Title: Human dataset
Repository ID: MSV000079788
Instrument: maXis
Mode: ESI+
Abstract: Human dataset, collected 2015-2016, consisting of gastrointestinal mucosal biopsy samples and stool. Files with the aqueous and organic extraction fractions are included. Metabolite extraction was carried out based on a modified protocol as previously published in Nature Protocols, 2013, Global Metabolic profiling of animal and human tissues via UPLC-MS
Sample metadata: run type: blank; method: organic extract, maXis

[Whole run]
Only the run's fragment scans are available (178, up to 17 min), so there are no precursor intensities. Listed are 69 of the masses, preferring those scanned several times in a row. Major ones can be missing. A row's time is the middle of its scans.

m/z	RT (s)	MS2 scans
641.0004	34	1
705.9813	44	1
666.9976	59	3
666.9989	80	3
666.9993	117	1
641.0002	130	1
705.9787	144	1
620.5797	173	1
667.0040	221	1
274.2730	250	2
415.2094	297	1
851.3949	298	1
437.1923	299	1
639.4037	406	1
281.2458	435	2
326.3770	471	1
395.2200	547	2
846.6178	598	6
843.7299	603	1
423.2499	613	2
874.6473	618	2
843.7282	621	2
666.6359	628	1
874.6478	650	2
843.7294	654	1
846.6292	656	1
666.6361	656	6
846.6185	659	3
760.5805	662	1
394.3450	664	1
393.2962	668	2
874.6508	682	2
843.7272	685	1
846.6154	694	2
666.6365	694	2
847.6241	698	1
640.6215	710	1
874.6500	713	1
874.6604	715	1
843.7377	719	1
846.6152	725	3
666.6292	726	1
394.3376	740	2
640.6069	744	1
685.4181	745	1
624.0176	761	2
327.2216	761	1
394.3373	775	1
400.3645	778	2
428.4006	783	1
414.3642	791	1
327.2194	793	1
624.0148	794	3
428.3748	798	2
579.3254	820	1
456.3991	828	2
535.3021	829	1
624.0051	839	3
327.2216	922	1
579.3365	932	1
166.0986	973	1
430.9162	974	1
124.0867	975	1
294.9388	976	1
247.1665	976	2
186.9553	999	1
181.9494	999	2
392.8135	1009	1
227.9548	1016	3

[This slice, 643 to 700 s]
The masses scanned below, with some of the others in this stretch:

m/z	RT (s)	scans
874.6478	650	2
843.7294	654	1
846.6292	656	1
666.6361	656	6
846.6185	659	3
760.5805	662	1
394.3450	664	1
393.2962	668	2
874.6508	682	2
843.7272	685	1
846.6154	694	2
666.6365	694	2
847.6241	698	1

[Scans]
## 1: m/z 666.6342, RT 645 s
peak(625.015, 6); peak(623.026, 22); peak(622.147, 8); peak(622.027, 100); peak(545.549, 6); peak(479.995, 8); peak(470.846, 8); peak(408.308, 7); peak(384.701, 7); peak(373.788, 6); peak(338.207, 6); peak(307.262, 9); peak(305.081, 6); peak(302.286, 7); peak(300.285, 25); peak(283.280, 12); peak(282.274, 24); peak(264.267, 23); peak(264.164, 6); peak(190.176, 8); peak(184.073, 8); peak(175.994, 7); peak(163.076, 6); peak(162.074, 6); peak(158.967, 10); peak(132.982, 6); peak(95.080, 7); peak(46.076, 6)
Ion formula probably C42H84NO4+. Some main peaks are unassigned, so the spectrum may be mixed.

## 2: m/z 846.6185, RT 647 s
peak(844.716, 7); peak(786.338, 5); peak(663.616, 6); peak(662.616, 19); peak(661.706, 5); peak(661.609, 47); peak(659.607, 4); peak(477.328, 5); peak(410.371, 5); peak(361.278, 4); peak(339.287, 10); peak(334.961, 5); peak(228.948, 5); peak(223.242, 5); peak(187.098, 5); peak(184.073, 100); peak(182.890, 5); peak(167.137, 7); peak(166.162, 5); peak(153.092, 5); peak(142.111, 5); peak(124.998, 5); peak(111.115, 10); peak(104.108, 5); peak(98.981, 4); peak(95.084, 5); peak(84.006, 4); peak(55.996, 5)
phosphatidylserine; PS 40:1; C46H88NO10P; [M+H]+. Only the total of carbons and double bonds is known.

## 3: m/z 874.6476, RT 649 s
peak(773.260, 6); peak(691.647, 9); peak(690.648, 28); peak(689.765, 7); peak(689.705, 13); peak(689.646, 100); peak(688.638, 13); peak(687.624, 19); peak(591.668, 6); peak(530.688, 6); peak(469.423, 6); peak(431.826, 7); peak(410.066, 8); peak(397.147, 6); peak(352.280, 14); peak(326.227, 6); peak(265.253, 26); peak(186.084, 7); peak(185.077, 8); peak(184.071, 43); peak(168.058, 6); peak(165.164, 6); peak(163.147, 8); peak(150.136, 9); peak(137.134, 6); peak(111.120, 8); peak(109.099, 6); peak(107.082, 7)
PS 42:1, C48H92NO10P, [M+H]+; phosphatidylserine by its class-specific fragments. Sum composition; the individual chains are not resolved.

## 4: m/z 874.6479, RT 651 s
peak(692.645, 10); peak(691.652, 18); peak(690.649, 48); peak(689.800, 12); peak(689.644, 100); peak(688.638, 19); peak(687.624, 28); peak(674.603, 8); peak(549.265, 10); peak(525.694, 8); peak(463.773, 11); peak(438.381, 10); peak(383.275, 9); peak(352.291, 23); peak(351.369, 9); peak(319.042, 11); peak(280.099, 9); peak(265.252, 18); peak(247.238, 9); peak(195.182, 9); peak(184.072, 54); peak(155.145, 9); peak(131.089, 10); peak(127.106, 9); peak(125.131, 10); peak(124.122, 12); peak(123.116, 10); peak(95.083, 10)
phosphatidylserine; PS 42:1; C48H92NO10P; [M+H]+. Sum composition; the individual chains are not resolved.

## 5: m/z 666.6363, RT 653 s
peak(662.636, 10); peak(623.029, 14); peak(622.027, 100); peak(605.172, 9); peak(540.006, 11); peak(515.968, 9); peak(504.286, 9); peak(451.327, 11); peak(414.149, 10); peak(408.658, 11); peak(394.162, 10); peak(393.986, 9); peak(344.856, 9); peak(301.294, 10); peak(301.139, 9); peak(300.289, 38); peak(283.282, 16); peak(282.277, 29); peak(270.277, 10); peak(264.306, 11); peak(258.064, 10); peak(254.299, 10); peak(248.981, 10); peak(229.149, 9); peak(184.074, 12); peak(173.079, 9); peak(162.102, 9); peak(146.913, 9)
Ion formula probably C42H84NO4+. Some main peaks are unassigned, so the spectrum may be mixed.

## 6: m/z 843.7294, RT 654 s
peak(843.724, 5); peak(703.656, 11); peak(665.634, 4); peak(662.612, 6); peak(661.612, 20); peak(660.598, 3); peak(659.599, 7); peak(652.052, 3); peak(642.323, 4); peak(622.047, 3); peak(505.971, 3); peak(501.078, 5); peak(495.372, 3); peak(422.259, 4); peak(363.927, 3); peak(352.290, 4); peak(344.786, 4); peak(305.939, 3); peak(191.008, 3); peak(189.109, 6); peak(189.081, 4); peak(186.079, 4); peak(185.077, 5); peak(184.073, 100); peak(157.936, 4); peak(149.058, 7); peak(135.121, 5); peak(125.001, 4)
Lipid: SM 44:1;O2 (C49H99N2O6P, [M+H]+). Only the total of carbons and double bonds is known.

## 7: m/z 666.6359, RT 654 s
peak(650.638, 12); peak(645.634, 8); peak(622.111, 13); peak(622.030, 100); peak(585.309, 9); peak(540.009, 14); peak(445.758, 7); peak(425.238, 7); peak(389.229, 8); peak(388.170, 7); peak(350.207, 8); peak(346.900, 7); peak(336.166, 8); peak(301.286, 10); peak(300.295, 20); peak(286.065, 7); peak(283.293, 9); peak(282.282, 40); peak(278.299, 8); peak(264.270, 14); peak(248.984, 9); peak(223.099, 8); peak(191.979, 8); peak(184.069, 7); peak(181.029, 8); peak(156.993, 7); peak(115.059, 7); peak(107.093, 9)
Ion formula probably C42H84NO4+. Some main peaks are unassigned, so the spectrum may be mixed.

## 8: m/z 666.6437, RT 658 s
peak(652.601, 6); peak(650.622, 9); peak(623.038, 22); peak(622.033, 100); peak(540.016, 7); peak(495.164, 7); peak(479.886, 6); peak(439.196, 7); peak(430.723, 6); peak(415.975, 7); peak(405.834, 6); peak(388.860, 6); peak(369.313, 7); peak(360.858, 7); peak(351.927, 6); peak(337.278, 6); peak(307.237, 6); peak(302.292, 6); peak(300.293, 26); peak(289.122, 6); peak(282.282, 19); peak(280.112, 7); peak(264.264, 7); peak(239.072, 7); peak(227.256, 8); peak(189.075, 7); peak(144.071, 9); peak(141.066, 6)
Ion formula probably C42H84NO4+. A better scan would help confirm this. Some main peaks are unassigned, so the spectrum may be mixed.

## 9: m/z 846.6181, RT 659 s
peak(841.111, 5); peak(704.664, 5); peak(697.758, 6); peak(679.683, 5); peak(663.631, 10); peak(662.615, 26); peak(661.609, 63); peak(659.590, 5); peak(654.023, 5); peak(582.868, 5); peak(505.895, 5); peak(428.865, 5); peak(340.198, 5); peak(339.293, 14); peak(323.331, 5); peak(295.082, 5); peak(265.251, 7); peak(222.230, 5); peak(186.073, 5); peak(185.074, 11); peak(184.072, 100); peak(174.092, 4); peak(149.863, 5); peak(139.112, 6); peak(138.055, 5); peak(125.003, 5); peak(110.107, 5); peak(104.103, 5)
Fragments are those of a phosphatidylserine. Mass fits PS 40:1, C46H88NO10P, as [M+H]+.

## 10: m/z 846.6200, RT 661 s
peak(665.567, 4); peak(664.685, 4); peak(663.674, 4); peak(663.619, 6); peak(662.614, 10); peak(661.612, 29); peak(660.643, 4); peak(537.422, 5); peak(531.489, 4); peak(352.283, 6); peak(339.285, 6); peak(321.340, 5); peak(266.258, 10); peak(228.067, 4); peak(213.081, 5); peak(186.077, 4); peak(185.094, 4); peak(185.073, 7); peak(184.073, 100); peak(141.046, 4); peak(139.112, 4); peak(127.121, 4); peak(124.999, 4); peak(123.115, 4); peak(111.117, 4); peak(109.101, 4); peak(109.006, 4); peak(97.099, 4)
Ion C46H89NO10P+, likely [M+H]+ of C46H88NO10P; structure open. Estimated probability 0.98. Class: Glycerophospholipids.

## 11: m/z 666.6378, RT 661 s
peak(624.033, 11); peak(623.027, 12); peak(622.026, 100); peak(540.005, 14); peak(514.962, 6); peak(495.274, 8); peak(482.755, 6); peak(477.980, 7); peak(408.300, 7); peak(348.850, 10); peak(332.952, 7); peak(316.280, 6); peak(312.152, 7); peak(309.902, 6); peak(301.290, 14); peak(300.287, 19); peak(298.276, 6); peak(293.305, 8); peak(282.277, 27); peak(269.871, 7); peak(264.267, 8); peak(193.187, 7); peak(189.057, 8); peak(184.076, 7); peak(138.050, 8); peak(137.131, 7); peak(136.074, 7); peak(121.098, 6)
Ion formula probably C42H84NO4+. Some main peaks are unassigned, so the spectrum may be mixed.

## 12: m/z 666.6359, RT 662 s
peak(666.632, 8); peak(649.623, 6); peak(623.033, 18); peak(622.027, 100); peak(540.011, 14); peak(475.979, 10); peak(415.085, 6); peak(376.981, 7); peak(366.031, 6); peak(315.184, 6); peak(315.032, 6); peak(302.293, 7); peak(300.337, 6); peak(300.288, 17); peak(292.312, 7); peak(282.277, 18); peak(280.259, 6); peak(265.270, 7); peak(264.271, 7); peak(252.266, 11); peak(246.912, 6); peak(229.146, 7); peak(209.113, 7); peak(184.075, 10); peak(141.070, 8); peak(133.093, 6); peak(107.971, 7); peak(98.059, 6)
Ion formula probably C42H84NO4+. A better scan would help confirm this. Some main peaks are unassigned, so the spectrum may be mixed.

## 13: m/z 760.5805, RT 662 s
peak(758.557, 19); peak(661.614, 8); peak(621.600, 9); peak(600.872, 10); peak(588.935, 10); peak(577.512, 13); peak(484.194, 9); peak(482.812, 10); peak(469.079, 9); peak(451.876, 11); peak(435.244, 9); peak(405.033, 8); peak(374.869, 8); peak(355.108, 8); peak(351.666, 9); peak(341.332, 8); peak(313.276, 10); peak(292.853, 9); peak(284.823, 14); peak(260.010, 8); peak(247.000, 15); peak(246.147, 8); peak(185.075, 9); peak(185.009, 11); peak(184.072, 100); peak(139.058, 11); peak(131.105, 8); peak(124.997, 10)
Level 3: PC 34:1 | C42H82NO8P | [M+H]+. Sum composition; the individual chains are not resolved.

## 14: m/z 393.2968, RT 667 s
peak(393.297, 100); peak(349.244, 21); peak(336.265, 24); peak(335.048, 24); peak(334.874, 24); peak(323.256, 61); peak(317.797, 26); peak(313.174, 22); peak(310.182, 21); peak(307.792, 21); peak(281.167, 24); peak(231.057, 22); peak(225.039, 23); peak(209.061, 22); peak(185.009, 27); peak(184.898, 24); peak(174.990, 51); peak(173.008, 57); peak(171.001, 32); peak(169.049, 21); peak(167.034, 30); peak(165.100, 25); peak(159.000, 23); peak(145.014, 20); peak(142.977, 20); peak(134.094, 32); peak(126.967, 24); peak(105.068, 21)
Ion formula probably C22H42NaO4+. The call may need more than this one scan. Some main peaks are unassigned, so the spectrum may be mixed.

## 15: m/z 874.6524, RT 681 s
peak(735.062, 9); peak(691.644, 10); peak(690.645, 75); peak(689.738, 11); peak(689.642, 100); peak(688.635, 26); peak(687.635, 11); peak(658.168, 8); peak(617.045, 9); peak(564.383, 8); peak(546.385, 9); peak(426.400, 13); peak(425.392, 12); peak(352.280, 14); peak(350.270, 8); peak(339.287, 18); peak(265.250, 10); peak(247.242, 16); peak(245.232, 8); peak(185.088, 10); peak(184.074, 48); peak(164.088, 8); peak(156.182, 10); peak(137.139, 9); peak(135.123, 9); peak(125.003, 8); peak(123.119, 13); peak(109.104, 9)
Level 3: PS 42:1 | C48H92NO10P | [M+H]+. Only the total of carbons and double bonds is known.

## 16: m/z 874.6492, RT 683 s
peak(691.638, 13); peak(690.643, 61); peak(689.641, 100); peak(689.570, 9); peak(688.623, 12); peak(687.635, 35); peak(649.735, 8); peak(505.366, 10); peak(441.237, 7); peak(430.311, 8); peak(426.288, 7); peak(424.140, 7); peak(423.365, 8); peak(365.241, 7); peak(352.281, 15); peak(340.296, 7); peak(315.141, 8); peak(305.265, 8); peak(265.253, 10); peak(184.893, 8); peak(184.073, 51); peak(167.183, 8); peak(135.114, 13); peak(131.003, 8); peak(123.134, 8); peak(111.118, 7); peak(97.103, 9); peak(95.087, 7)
Lipid: PS 42:1 (C48H92NO10P, [M+H]+). Sum composition; the individual chains are not resolved.

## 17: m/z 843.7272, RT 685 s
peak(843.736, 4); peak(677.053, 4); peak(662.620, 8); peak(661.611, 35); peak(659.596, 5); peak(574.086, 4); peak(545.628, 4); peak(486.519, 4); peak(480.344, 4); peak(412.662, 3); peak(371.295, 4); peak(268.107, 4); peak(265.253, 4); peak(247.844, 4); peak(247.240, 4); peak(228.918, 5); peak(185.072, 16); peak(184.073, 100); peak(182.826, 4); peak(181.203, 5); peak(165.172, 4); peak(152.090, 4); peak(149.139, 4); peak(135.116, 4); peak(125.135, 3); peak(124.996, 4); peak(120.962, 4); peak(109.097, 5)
SM 44:1;O2, C49H99N2O6P, [M+H]+; sphingomyelin by its class-specific fragments. Only the total of carbons and double bonds is known.

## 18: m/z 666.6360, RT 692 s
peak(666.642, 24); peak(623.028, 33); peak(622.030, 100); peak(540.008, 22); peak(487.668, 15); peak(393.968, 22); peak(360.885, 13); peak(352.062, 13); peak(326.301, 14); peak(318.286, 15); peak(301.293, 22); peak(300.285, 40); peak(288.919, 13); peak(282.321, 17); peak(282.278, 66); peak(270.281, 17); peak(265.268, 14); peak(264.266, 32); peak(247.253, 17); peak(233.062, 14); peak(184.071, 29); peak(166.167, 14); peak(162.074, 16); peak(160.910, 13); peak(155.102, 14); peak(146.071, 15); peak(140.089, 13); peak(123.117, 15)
Ion formula probably C42H84NO4+. Some main peaks are unassigned, so the spectrum may be mixed.

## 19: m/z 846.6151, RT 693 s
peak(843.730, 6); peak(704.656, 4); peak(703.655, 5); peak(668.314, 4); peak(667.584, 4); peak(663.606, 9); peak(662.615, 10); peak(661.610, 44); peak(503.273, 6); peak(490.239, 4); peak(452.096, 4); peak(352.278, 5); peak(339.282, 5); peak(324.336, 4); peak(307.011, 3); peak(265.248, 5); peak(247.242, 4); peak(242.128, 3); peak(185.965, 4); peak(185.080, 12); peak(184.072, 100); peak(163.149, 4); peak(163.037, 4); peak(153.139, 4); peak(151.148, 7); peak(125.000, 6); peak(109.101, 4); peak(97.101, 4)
Fragments are those of a phosphatidylserine. Mass fits PS 40:1, C46H88NO10P, as [M+H]+.

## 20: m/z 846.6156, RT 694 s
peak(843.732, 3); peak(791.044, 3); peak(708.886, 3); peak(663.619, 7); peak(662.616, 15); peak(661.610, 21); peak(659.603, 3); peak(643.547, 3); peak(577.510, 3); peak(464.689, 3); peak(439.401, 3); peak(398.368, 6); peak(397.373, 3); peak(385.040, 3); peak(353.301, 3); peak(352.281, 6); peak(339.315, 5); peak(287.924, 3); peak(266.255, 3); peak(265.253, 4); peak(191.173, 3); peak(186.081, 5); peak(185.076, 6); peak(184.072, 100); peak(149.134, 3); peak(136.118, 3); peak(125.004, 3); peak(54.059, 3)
Ion C46H89NO10P+, likely [M+H]+ of C46H88NO10P; structure open. Estimated probability 0.91. Class: Glycerophospholipids.

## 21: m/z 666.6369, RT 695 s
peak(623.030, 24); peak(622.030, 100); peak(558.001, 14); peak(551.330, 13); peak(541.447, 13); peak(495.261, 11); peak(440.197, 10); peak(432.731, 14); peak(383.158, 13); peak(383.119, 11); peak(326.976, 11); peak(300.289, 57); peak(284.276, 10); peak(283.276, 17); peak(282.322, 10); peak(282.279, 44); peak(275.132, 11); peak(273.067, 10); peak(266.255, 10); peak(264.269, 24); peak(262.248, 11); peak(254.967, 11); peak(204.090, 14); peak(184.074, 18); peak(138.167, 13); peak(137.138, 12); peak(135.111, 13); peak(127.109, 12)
Ion formula probably C42H84NO4+. Some main peaks are unassigned, so the spectrum may be mixed.

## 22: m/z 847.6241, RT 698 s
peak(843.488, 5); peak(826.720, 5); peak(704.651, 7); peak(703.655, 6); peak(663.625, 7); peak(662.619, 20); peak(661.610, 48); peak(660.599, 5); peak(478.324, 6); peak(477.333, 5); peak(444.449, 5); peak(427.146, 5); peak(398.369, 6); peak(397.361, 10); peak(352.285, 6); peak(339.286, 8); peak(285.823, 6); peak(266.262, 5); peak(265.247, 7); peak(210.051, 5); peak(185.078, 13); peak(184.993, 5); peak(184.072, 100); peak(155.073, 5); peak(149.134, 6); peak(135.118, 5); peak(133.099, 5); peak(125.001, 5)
Probably PS 40:1, C46H88NO10P, as [M+H]+. What was isolated is the M+1 isotope of that ion. Estimated probability 0.72.

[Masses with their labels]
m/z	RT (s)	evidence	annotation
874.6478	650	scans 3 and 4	PS 42:1, C48H92NO10P [M+H]+
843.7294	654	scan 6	SM 44:1;O2, C49H99N2O6P [M+H]+
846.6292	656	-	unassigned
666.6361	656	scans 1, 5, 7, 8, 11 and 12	tentatively C42H84NO4+ (the spectrum may be mixed)
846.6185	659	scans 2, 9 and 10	PS 40:1, C46H88NO10P [M+H]+
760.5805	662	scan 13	PC 34:1, C42H82NO8P [M+H]+
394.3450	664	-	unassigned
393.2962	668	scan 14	tentatively C22H42NaO4+ (the spectrum may be mixed)
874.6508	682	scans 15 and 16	PS 42:1, C48H92NO10P [M+H]+
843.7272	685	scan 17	SM 44:1;O2, C49H99N2O6P [M+H]+
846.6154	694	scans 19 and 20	PS 40:1, C46H88NO10P [M+H]+
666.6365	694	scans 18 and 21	tentatively C42H84NO4+ (the spectrum may be mixed)
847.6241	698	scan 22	perhaps an isotope peak of C46H89NO10P+